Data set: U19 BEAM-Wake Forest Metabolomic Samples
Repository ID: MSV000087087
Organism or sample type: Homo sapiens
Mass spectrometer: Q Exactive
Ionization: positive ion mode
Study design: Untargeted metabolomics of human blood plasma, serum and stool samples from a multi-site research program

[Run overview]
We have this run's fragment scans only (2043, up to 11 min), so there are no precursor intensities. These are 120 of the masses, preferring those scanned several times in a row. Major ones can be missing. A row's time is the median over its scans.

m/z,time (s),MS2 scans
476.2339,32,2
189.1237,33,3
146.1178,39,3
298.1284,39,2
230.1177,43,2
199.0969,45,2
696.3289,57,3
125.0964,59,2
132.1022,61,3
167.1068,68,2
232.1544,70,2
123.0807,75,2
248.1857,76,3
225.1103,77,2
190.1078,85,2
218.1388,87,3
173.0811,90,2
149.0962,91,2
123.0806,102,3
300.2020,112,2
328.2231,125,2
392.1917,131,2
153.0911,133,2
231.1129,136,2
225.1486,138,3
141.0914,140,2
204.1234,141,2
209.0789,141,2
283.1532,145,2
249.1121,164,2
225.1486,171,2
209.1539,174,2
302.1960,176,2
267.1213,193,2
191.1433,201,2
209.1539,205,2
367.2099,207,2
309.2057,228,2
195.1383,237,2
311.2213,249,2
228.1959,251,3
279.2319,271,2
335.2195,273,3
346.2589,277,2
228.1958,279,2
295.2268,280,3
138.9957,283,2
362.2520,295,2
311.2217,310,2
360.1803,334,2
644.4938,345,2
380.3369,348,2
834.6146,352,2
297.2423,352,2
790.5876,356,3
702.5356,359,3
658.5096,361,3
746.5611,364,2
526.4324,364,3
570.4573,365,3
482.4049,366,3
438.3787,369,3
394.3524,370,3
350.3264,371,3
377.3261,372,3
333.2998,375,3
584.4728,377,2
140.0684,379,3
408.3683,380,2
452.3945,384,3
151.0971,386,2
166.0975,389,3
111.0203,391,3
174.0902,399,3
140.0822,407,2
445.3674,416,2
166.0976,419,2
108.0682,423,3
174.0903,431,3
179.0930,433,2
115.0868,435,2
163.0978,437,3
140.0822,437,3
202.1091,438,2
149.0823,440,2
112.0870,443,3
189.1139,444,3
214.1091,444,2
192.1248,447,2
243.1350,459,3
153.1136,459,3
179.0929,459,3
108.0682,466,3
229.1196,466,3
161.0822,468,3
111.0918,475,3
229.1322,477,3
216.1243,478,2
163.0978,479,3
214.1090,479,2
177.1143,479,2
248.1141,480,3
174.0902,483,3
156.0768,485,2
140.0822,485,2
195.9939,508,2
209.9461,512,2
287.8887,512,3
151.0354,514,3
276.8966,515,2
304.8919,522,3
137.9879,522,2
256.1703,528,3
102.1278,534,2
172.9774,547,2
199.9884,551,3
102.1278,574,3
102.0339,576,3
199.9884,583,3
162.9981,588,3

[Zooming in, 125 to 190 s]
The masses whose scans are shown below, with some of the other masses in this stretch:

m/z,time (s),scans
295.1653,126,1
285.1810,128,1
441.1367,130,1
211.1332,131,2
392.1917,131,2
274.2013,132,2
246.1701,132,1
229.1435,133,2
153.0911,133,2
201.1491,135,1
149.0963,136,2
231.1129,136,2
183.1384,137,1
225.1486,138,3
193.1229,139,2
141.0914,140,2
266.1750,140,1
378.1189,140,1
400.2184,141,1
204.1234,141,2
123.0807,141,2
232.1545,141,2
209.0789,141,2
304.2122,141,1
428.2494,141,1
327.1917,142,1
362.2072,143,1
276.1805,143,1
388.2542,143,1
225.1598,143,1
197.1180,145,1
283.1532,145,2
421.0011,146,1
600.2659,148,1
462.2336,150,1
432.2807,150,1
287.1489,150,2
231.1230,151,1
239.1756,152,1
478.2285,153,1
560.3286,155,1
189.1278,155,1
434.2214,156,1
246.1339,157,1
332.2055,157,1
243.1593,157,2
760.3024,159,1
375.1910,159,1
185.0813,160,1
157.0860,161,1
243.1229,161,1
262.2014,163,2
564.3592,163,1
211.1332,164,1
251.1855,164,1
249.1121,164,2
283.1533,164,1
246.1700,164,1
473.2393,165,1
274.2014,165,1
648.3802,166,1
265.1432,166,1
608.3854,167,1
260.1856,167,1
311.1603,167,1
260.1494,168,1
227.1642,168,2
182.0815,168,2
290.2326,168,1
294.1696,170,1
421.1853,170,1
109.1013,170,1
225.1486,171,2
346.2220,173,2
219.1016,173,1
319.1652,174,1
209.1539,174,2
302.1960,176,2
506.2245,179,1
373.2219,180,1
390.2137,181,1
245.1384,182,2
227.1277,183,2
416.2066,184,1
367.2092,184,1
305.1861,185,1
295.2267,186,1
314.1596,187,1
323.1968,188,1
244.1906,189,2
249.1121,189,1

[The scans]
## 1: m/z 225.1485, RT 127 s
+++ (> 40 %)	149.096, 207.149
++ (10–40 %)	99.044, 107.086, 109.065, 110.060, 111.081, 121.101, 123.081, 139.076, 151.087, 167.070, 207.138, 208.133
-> Mass differences fit H2O to 207.138. By mass alone: 151.087 C8H11N2O+, 149.096 C10H13O+, 139.076 C8H11O2+, 123.081 C8H11O+, 121.101 C9H13+, 111.081 C7H11O+, 109.065 C7H9O+, 107.086 C8H11+, 99.044 C5H7O2+. Formula: undetermined. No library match.

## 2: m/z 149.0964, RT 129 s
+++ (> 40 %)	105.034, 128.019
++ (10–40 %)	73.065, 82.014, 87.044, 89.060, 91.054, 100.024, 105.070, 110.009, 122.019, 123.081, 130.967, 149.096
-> Ion formula C10H13O+; adduct and structure open. Some main peaks are unassigned, so the spectrum may be mixed.

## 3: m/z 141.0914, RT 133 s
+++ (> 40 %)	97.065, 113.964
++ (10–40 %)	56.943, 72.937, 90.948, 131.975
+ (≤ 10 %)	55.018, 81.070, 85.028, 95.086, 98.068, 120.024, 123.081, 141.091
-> Ion formula C8H13O2+; adduct and structure open. Some main peaks are unassigned, so the spectrum may be mixed.

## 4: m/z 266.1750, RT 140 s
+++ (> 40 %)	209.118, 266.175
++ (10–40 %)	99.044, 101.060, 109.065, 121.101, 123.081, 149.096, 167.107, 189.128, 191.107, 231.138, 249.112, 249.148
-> Ion formula C15H24NO3+; adduct and structure open. Estimated probability 0.99.
Annotated peaks:
- 99.044: C5H7O2+
- 101.060: C5H9O2+
- 109.065: C7H9O+
- 121.101: C9H13+
- 123.081: C8H11O+
- 149.096: C10H13O+
- 167.107: C10H15O2+ (loss of C5H9NO)
- 189.128: C13H17O+ (loss of C2H7NO2)
- 191.107: C12H15O2+ (loss of C3H9NO)
- 209.118: C12H17O3+ (loss of C3H7N)
- 231.138: C15H19O2+ (loss of H2O + NH3)
- 249.148: C15H21O3+ (loss of NH3)
- 266.175: C15H24NO3+ precursor

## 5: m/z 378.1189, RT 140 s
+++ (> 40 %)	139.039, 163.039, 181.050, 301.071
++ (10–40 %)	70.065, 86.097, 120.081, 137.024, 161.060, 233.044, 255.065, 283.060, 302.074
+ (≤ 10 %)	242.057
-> Ion formula C18H20NO8+; adduct and structure open. Estimated probability 0.98.
Annotated peaks:
- 137.024: C7H5O3+
- 139.039: C7H7O3+
- 161.060: C10H9O2+
- 163.039: C9H7O3+
- 181.050: C9H9O4+
- 233.044: C12H9O5+
- 255.065: C15H11O4+
- 283.060: C16H11O5+
- 301.071: C16H13O6+ (loss of C2H7NO2)

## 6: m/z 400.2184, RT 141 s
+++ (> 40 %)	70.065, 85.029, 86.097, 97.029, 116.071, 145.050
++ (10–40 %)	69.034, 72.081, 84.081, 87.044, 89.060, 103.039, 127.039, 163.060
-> Tentative composition C16H34NO10+. A better scan would help confirm this. Estimated probability 0.75.
Annotated peaks:
- 69.034: C4H5O+
- 85.029: C4H5O2+
- 87.044: C4H7O2+
- 89.060: C4H9O2+
- 97.029: C5H5O2+
- 103.039: C4H7O3+
- 127.039: C6H7O3+
- 145.050: C6H9O4+
- 163.060: C6H11O5+

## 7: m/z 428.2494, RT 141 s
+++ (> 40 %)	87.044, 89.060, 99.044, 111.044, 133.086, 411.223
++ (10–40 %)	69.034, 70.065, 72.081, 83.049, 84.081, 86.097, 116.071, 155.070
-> Ion formula C18H38NO10+; adduct and structure open. Estimated probability 0.94.
Annotated peaks:
- 69.034: C4H5O+
- 83.049: C5H7O+
- 87.044: C4H7O2+
- 89.060: C4H9O2+
- 99.044: C5H7O2+
- 111.044: C6H7O2+
- 133.086: C6H13O3+
- 155.070: C8H11O3+
- 411.223: C18H35O10+ (loss of NH3)

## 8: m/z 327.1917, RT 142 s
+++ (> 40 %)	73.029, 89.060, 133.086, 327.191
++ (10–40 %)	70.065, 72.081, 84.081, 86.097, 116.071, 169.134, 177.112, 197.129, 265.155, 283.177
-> Tentative composition C16H27N2O5+. Estimated probability 0.60.
Annotated peaks:
- 70.065: C4H8N+
- 72.081: C4H10N+
- 73.029: C3H5O2+
- 84.081: C5H10N+
- 86.097: C5H12N+
- 89.060: C4H9O2+
- 116.071: C5H10NO2+
- 133.086: C6H13O3+
- 169.134: C9H17N2O+
- 177.112: C8H17O4+
- 197.129: C10H17N2O2+
- 265.155: C14H21N2O3+ (loss of C2H6O2)
- 327.191: C16H27N2O5+ precursor

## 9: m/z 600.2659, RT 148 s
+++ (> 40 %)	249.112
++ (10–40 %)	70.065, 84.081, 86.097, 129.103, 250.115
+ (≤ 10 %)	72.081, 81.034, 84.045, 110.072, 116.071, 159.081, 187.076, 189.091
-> Tentatively Lyoniresinol 9'-glucoside, COc1cc(C2c3c(cc(OC)c(O)c3OC)CC(CO)C2COC2OC(CO)C(O)C(O)C2O)cc(OC)c1O or a related isomer (C28H38O13, [M+NH4]+). Estimated probability 0.66. Class: Lignan glycosides.
Annotated peaks:
- 187.076: C12H11O2+
- 249.112: C14H17O4+

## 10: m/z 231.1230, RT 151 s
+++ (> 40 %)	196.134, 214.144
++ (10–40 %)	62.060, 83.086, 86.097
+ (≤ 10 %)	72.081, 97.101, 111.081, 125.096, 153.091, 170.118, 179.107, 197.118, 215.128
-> By mass alone: 170.118 C9H16NO2+, 153.091 C9H13O2+, 125.096 C8H13O+, 111.081 C7H11O+, 97.101 C7H13+, 86.097 C5H12N+, 83.086 C6H11+, 72.081 C4H10N+, 62.060 C2H8NO+. Possible markers: 86.097 (leucine or isoleucine immonium). Formula: undetermined. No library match.

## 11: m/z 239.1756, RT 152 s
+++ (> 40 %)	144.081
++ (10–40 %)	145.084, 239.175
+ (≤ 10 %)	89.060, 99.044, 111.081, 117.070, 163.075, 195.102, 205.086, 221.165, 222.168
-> Tentative composition C13H23N2O2+. Estimated probability 0.76.
Annotated peaks:
- 144.081: C10H10N+
- 221.165: C13H21N2O+ (loss of H2O)
- 239.175: C13H23N2O2+ precursor

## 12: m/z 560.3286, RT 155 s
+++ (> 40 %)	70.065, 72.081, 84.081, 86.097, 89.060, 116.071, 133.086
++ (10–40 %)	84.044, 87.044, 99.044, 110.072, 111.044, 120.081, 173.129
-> Tentative composition C24H50NO13+. A better scan would help confirm this. Estimated probability 0.86.
Annotated peaks:
- 87.044: C4H7O2+
- 89.060: C4H9O2+
- 99.044: C5H7O2+
- 111.044: C6H7O2+
- 133.086: C6H13O3+

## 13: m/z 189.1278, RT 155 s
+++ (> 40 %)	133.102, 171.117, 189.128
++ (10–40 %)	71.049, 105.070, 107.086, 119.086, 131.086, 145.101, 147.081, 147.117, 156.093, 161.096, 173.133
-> Ion formula C13H17O+; adduct and structure open. Estimated probability 1.00.
Annotated peaks:
- 71.049: C4H7O+
- 105.070: C8H9+ (loss of C5H8O)
- 107.086: C8H11+ (loss of C5H6O)
- 119.086: C9H11+ (loss of C4H6O)
- 131.086: C10H11+ (loss of C3H6O)
- 133.102: C10H13+ (loss of C3H4O)
- 145.101: C11H13+ (loss of C2H4O)
- 147.081: C10H11O+ (loss of C3H6)
- 147.117: C11H15+ (loss of C2H2O)
- 156.093: C12H12+•
- 161.096: C11H13O+ (loss of C2H4)
- 171.117: C13H15+ (loss of H2O)
- 189.128: C13H17O+ precursor

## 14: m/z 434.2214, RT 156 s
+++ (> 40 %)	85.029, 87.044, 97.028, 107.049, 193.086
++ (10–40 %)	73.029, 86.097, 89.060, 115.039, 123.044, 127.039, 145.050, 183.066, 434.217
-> By mass alone: 145.050 C6H9O4+, 127.039 C6H7O3+, 123.044 C7H7O2+, 115.039 C5H7O3+, 107.049 C7H7O+, 97.028 C5H5O2+, 89.060 C4H9O2+, 87.044 C4H7O2+, 86.097 C5H12N+, 85.029 C4H5O2+, 73.029 C3H5O2+. Possible markers: 89.060 (polyethylene glycol unit), 86.097 (leucine or isoleucine immonium). Ranked ion formulas (unconfirmed): C20H36NO7S+ 0.14. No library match.

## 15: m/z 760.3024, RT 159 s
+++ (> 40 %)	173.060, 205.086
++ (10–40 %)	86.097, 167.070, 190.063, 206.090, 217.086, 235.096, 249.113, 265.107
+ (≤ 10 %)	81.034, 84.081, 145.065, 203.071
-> Ion formula C34H50NO18+; adduct and structure open. Estimated probability 1.00.
Annotated peaks:
- 81.034: C5H5O+
- 145.065: C10H9O+
- 167.070: C9H11O3+
- 173.060: C11H9O2+
- 190.063: C11H10O3+•
- 203.071: C12H11O3+
- 205.086: C12H13O3+
- 217.086: C13H13O3+
- 235.096: C13H15O4+
- 249.113: C14H17O4+
- 265.107: C14H17O5+

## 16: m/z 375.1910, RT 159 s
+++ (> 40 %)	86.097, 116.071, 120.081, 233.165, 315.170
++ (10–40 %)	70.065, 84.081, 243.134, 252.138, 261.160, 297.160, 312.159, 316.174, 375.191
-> Best formula C20H26N2O5 as [M+H]+; not identified further.
Annotated peaks:
- 70.065: C4H8N+
- 84.081: C5H10N+
- 86.097: C5H12N+
- 116.071: C5H10NO2+
- 120.081: C8H10N+
- 233.165: C14H21N2O+
- 243.134: C11H19N2O4+
- 252.138: C17H18NO+
- 261.160: C15H21N2O2+
- 297.160: C18H21N2O2+ (loss of C2H6O3)
- 312.159: C19H22NO3+ (loss of CH5NO2)
- 315.170: C18H23N2O3+ (loss of C2H4O2)
- 375.191: C20H27N2O5+ precursor

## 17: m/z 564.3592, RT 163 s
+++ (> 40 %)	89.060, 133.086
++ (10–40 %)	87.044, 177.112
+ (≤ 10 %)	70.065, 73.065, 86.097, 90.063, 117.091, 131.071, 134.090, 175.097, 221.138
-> [M+NH4]+ of C24H50O13. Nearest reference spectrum dodecaethylene glycol, OCCOCCOCCOCCOCCOCCOCCOCCOCCOCCOCCOCCO; the fit is partial, so an isomer is as likely. Class: Organic oxygen compounds / Organooxygen compounds.
Annotated peaks:
- 73.065: C4H9O+
- 87.044: C4H7O2+
- 89.060: C4H9O2+
- 117.091: C6H13O2+
- 131.071: C6H11O3+
- 133.086: C6H13O3+
- 175.097: C8H15O4+
- 177.112: C8H17O4+
- 221.138: C10H21O5+

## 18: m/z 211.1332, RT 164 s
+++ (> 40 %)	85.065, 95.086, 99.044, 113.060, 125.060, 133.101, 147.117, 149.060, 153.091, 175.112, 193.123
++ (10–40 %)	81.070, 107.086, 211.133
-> Ion formula C12H19O3+; adduct and structure open. Estimated probability 1.00.
Annotated peaks:
- 81.070: C6H9+
- 85.065: C5H9O+
- 95.086: C7H11+
- 99.044: C5H7O2+
- 107.086: C8H11+
- 113.060: C6H9O2+ (loss of C6H10O)
- 125.060: C7H9O2+ (loss of C5H10O)
- 133.101: C10H13+ (loss of C2H6O3)
- 147.117: C11H15+ (loss of CH2O2 + H2O)
- 149.060: C9H9O2+
- 153.091: C9H13O2+ (loss of C3H6O)
- 175.112: C12H15O+ (loss of 2 H2O)
- 193.123: C12H17O2+ (loss of H2O)
- 211.133: C12H19O3+ precursor

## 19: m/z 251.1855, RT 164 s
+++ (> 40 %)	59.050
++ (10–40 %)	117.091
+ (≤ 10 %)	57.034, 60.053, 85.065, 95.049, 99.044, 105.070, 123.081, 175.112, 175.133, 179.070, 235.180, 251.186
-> Likely formula C12H26O5 ([M+H]+, ion C12H27O5+). Estimated probability 0.99. Class: Organooxygen compounds.
Annotated peaks:
- 57.034: C3H5O+
- 59.050: C3H7O+
- 117.091: C6H13O2+
- 251.186: C12H27O5+ precursor
Ranked candidates for C12H26O5 [M+H]+:
- Tetrapropylene glycol, CC(O)COC(C)COC(C)COC(C)CO, p=0.48
- CC(O)COCC(C)OC(C)COCC(C)O, p=0.05
- 1-[2-[2-(2-hydroxypropoxy)propoxy]propoxy]propan-2-ol, CC(O)COCC(C)OCC(C)OCC(C)O, p=0.04
- CC(O)COC(C)COCC(C)OCC(C)O, p=0.04
- something else, p=0.39

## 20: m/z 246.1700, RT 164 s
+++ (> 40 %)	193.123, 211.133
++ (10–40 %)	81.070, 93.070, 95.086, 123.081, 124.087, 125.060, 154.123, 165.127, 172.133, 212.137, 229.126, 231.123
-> Likely formula C12H20O4 ([M+NH4]+, ion C12H24NO4+). Estimated probability 0.91.
Annotated peaks:
- 81.070: C6H9+
- 93.070: C7H9+
- 95.086: C7H11+
- 123.081: C8H11O+
- 125.060: C7H9O2+
- 154.123: C9H16NO+ (loss of C3H8O3)
- 165.127: C11H17O+
- 172.133: C9H18NO2+ (loss of C3H6O2)
- 193.123: C12H17O2+ (loss of 2 H2O + NH3)
- 211.133: C12H19O3+ (loss of H2O + NH3)

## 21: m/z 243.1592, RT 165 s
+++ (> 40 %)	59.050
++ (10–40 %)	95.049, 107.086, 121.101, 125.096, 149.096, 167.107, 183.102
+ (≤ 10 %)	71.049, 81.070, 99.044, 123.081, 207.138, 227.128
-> Ion formula C13H23O4+; adduct and structure open. Estimated probability 0.96.
Annotated peaks:
- 59.050: C3H7O+
- 71.049: C4H7O+
- 81.070: C6H9+
- 95.049: C6H7O+
- 99.044: C5H7O2+
- 107.086: C8H11+
- 121.101: C9H13+
- 123.081: C8H11O+
- 125.096: C8H13O+
- 149.096: C10H13O+
- 167.107: C10H15O2+ (loss of C3H8O2)
- 183.102: C10H15O3+ (loss of C3H8O)
- 207.138: C13H19O2+ (loss of 2 H2O)
- 227.128: C12H19O4+ (loss of CH4)

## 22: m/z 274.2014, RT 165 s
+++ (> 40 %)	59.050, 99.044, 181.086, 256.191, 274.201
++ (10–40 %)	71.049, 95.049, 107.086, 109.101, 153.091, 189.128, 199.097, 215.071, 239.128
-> Tentative composition C14H28NO4+. Estimated probability 0.78.
Annotated peaks:
- 59.050: C3H7O+
- 71.049: C4H7O+
- 95.049: C6H7O+
- 99.044: C5H7O2+
- 107.086: C8H11+
- 109.101: C8H13+
- 189.128: C13H17O+
- 256.191: C14H26NO3+ (loss of H2O)
- 274.201: C14H28NO4+ precursor

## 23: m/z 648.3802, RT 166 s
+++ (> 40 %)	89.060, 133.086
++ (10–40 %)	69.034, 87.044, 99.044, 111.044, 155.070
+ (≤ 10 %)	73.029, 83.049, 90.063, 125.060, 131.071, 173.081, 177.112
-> Likely formula C28H54O15 ([M+NH4]+, ion C28H58NO15+). Estimated probability 0.96.
Annotated peaks:
- 69.034: C4H5O+
- 73.029: C3H5O2+
- 83.049: C5H7O+
- 87.044: C4H7O2+
- 89.060: C4H9O2+
- 99.044: C5H7O2+
- 111.044: C6H7O2+
- 125.060: C7H9O2+
- 131.071: C6H11O3+
- 133.086: C6H13O3+
- 155.070: C8H11O3+
- 173.081: C8H13O4+
- 177.112: C8H17O4+
Ranked candidates for C28H54O15 [M+NH4]+:
- OCCOCCOCCOCCOCCOCCOC1COC2C(OCCOCCOCCOCCOCCO)COC12 (in silico), p=0.14
- something else, p=0.86

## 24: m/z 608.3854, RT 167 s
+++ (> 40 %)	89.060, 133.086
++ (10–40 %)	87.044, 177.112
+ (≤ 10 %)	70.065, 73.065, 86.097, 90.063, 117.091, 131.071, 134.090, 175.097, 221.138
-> [M+NH4]+ of C26H54O14. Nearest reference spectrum HO-PEG13-OH, C(COCCOCCOCCOCCOCCOCCOCCOCCO)OCCOCCOCCOCCO; the fit is partial, so an isomer is as likely.
Annotated peaks:
- 73.065: C4H9O+
- 87.044: C4H7O2+
- 89.060: C4H9O2+
- 117.091: C6H13O2+
- 133.086: C6H13O3+
- 177.112: C8H17O4+
- 221.138: C10H21O5+

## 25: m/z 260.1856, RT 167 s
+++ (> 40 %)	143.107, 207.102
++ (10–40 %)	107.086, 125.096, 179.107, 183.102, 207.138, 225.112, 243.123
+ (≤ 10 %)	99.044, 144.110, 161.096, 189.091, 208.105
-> Likely formula C13H22O4 ([M+NH4]+, ion C13H26NO4+). Estimated probability 0.92.
Annotated peaks:
- 99.044: C5H7O2+
- 107.086: C8H11+
- 125.096: C8H13O+
- 143.107: C8H15O2+
- 161.096: C11H13O+
- 179.107: C11H15O2+
- 183.102: C10H15O3+
- 207.138: C13H19O2+ (loss of 2 H2O + NH3)

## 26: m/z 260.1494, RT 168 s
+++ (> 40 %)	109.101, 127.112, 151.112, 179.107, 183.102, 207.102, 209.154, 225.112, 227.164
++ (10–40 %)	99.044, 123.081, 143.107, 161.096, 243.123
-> Likely formula C12H18O5 ([M+NH4]+, ion C12H22NO5+). Estimated probability 0.94.
Annotated peaks:
- 99.044: C5H7O2+
- 109.101: C8H13+
- 123.081: C8H11O+
- 127.112: C8H15O+
- 143.107: C8H15O2+
- 151.112: C10H15O+
- 161.096: C11H13O+
- 179.107: C11H15O2+
- 183.102: C10H15O3+ (loss of C2H7NO2)
- 207.102: C12H15O3+ (loss of 2 H2O + NH3)
- 225.112: C12H17O4+ (loss of H2O + NH3)
- 243.123: C12H19O5+ (loss of NH3)

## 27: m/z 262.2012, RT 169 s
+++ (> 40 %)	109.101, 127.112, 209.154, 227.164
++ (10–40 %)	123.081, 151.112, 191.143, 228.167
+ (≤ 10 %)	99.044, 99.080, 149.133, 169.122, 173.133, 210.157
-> Likely formula C13H24O4 ([M+NH4]+, ion C13H28NO4+). Estimated probability 0.99.
Annotated peaks:
- 99.044: C5H7O2+
- 99.080: C6H11O+
- 109.101: C8H13+
- 123.081: C8H11O+
- 127.112: C8H15O+
- 149.133: C11H17+
- 151.112: C10H15O+
- 169.122: C10H17O2+
- 173.133: C13H17+
- 191.143: C13H19O+
- 209.154: C13H21O2+ (loss of 2 H2O + NH3)
- 227.164: C13H23O3+ (loss of H2O + NH3)
Ranked candidates for C13H24O4 [M+NH4]+:
- CC(=O)CCC(O)C1(C)CCC(C(C)(C)O)O1, p=0.11
- something else, p=0.89

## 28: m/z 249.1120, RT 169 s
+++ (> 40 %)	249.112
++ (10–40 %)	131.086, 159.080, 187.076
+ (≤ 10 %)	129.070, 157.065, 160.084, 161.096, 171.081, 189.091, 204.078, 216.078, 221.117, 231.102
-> Ion formula C14H17O4+; adduct and structure open. Estimated probability 1.00.
Annotated peaks:
- 129.070: C10H9+
- 131.086: C10H11+
- 157.065: C11H9O+ (loss of C3H8O3)
- 159.080: C11H11O+ (loss of C3H6O3)
- 161.096: C11H13O+ (loss of C3H4O3)
- 171.081: C12H11O+ (loss of C2H6O3)
- 187.076: C12H11O2+ (loss of C2H6O2)
- 189.091: C12H13O2+ (loss of C2H4O2)
- 204.078: C12H12O3+•
- 216.078: C13H12O3+•
- 221.117: C13H17O3+ (loss of CO)
- 231.102: C14H15O3+ (loss of H2O)
- 249.112: C14H17O4+ precursor

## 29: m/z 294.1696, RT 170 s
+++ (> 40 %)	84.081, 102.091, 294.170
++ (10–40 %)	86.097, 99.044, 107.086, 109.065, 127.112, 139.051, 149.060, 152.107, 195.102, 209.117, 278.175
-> Ion formula C16H24NO4+; adduct and structure open. Estimated probability 0.99.
Annotated peaks:
- 84.081: C5H10N+
- 86.097: C5H12N+
- 99.044: C5H7O2+
- 102.091: C5H12NO+
- 107.086: C8H11+
- 109.065: C7H9O+
- 127.112: C8H15O+
- 149.060: C9H9O2+
- 152.107: C9H14NO+
- 195.102: C11H15O3+ (loss of C5H9NO)
- 209.117: C12H17O3+ (loss of C4H7NO)
- 294.170: C16H24NO4+ precursor

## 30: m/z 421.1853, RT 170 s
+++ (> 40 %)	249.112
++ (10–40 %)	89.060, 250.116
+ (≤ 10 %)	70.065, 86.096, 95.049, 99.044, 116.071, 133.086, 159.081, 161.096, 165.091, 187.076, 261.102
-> Likely formula C22H28O8 ([M+H]+, ion C22H29O8+). Estimated probability 0.93.
Annotated peaks:
- 89.060: C4H9O2+
- 95.049: C6H7O+
- 99.044: C5H7O2+
- 133.086: C6H13O3+
- 159.081: C11H11O+
- 161.096: C11H13O+
- 165.091: C10H13O2+
- 187.076: C12H11O2+
- 249.112: C14H17O4+

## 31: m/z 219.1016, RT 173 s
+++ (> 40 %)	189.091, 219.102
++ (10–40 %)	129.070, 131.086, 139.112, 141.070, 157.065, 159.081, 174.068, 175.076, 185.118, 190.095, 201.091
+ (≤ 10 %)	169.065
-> Ion formula C13H15O3+; adduct and structure open. Estimated probability 1.00.
Annotated peaks:
- 129.070: C10H9+ (loss of C3H6O3)
- 131.086: C10H11+ (loss of C3H4O3)
- 141.070: C11H9+ (loss of C2H6O3)
- 157.065: C11H9O+ (loss of C2H6O2)
- 159.081: C11H11O+ (loss of C2H4O2)
- 169.065: C12H9O+
- 174.068: C11H10O2+•
- 175.076: C11H11O2+ (loss of C2H4O)
- 189.091: C12H13O2+ (loss of CH2O)
- 201.091: C13H13O2+ (loss of H2O)
- 219.102: C13H15O3+ precursor

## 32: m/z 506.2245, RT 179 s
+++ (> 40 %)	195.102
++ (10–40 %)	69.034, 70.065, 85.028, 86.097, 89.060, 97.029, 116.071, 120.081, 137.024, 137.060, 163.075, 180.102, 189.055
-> By mass alone: 137.060 C8H9O2+, 120.081 C8H10N+, 116.071 C5H10NO2+, 97.029 C5H5O2+, 89.060 C4H9O2+, 86.097 C5H12N+, 85.028 C4H5O2+, 70.065 C4H8N+, 69.034 C4H5O+. Possible markers: 120.081 (phenylalanine immonium), 86.097 (leucine or isoleucine immonium), 70.065 (proline immonium). Ranked ion formulas (unconfirmed): C22H36NO12+ 0.26. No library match.

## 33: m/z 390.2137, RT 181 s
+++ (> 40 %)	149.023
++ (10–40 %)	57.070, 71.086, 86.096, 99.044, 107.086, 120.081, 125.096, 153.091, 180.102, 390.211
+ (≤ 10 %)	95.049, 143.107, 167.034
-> By mass alone: 153.091 C9H13O2+, 143.107 C8H15O2+, 125.096 C8H13O+, 120.081 C8H10N+, 107.086 C8H11+, 99.044 C5H7O2+, 95.049 C6H7O+, 86.096 C5H12N+, 71.086 C5H11+, 57.070 C4H9+. Formula: undetermined. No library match.

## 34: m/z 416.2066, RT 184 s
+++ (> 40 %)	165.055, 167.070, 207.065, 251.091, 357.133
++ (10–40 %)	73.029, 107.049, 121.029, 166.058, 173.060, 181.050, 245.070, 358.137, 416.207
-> Mass differences fit C3H9N to 357.133. Ranked ion formulas (unconfirmed): C23H30NO6+ 0.65. Assuming C23H30NO6+: fragment formulas: 357.133 C20H21O6+, 251.091 C13H15O5+, 207.065 C11H11O4+, 181.050 C9H9O4+, 173.060 C11H9O2+, 167.070 C9H11O3+, 165.055 C9H9O3+, 121.029 C7H5O2+, 107.049 C7H7O+, 73.029 C3H5O2+. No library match.

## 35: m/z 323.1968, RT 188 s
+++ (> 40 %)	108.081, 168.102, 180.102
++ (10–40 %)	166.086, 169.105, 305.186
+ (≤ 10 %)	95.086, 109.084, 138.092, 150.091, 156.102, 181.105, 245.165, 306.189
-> Tentative composition C17H27N2O4+. Estimated probability 0.64.
Annotated peaks:
- 108.081: C7H10N+
- 138.092: C8H12NO+
- 150.091: C9H12NO+
- 156.102: C8H14NO2+
- 166.086: C9H12NO2+
- 168.102: C9H14NO2+
- 180.102: C10H14NO2+
- 245.165: C15H21N2O+ (loss of C2H6O3)
- 305.186: C17H25N2O3+ (loss of H2O)

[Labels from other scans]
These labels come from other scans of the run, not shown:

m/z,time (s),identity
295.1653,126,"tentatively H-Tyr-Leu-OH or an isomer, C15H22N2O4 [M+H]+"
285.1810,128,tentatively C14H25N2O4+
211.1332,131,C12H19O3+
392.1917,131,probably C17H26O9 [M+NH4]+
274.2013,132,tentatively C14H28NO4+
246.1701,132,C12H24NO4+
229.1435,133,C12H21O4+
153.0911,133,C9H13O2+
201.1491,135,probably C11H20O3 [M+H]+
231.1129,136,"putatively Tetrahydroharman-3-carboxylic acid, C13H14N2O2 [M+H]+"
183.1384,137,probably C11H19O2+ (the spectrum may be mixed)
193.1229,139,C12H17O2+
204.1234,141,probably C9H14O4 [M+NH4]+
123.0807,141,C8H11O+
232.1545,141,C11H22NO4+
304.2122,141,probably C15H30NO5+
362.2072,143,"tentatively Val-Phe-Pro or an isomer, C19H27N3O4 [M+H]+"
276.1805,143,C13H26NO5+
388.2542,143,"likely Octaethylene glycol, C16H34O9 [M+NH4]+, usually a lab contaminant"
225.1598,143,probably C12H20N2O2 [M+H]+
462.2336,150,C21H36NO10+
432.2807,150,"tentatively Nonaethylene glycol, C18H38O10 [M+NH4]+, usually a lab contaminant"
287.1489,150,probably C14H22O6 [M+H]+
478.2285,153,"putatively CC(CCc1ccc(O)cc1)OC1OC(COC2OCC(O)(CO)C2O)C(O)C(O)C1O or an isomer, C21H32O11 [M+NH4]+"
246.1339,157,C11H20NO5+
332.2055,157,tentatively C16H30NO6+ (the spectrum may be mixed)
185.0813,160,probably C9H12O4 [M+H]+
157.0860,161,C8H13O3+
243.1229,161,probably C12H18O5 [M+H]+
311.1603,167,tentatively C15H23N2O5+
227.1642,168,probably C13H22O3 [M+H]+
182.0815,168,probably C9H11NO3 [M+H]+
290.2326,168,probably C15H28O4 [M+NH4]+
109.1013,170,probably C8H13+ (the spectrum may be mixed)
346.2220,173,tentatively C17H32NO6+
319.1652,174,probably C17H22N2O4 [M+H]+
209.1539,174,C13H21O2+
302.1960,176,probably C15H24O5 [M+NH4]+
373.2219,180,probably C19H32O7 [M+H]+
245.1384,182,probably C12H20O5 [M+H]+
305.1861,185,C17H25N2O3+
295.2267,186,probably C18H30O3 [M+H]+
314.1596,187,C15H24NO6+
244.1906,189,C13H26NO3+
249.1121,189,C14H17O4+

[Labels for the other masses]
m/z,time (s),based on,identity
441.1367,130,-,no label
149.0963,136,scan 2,probably C10H13O+ (the spectrum may be mixed)
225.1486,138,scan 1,no label
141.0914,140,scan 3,probably C8H13O2+ (the spectrum may be mixed)
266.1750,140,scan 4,C15H24NO3+
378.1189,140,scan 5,C18H20NO8+
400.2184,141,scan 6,tentatively C16H34NO10+
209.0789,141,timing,probably [M+Na]+ of the molecule that gives 204.1234 (C9H14O4)
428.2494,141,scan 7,"C18H38NO10+, in a PEG-type series, so probably a contaminant"
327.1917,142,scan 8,tentatively C16H27N2O5+
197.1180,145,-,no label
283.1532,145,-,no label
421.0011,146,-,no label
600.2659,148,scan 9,"tentatively Lyoniresinol 9'-glucoside or an isomer, C28H38O13 [M+NH4]+"
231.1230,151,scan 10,no label
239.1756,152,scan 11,tentatively C13H23N2O2+
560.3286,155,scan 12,"tentatively C24H50NO13+, in a PEG-type series, so probably a contaminant"
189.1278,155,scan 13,C13H17O+
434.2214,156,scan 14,no label
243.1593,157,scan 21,C13H23O4+
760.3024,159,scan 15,C34H50NO18+
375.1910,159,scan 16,probably C20H26N2O5 [M+H]+
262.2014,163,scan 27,probably C13H24O4 [M+NH4]+
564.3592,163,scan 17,"tentatively dodecaethylene glycol or an isomer, C24H50O13 [M+NH4]+, usually a lab contaminant"
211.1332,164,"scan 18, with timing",probably [M+H-H2O]+ of the molecule that gives 246.1700 (C12H20O4)
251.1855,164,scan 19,probably C12H26O5 [M+H]+
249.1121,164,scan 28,C14H17O4+
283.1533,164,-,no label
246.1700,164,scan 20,probably C12H20O4 [M+NH4]+
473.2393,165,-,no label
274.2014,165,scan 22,tentatively C14H28NO4+
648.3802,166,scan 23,"probably C28H54O15 [M+NH4]+, in a PEG-type series, so probably a contaminant"
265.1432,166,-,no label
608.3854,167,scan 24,"tentatively HO-PEG13-OH or an isomer, C26H54O14 [M+NH4]+, usually a lab contaminant"
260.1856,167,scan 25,probably C13H22O4 [M+NH4]+
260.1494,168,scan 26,probably C12H18O5 [M+NH4]+
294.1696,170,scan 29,C16H24NO4+
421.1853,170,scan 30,probably C22H28O8 [M+H]+
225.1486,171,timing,probably [M+H-H2O]+ of the molecule that gives 260.1856 (C13H22O4)
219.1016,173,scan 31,C13H15O3+
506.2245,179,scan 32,no label
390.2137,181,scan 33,no label
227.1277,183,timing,probably [M+H-H2O]+ of the molecule that gives 245.1384 (C12H20O5)
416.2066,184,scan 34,no label
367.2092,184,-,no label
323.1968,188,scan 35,tentatively C17H27N2O4+

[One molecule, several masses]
- At 141 s, 2 masses probably come from one molecule, C9H14O4: 204.1234 [M+NH4]+ and 209.0789 [M+Na]+.
- At 164 s, 2 masses probably come from one molecule, C12H20O4: 246.1700 [M+NH4]+ and 211.1332 [M+H-H2O]+.
- At 167 s, 2 masses probably come from one molecule, C13H22O4: 260.1856 [M+NH4]+ and 225.1486 [M+H-H2O]+.
- At 182 s, 2 masses probably come from one molecule, C12H20O5: 245.1384 [M+H]+ and 227.1277 [M+H-H2O]+.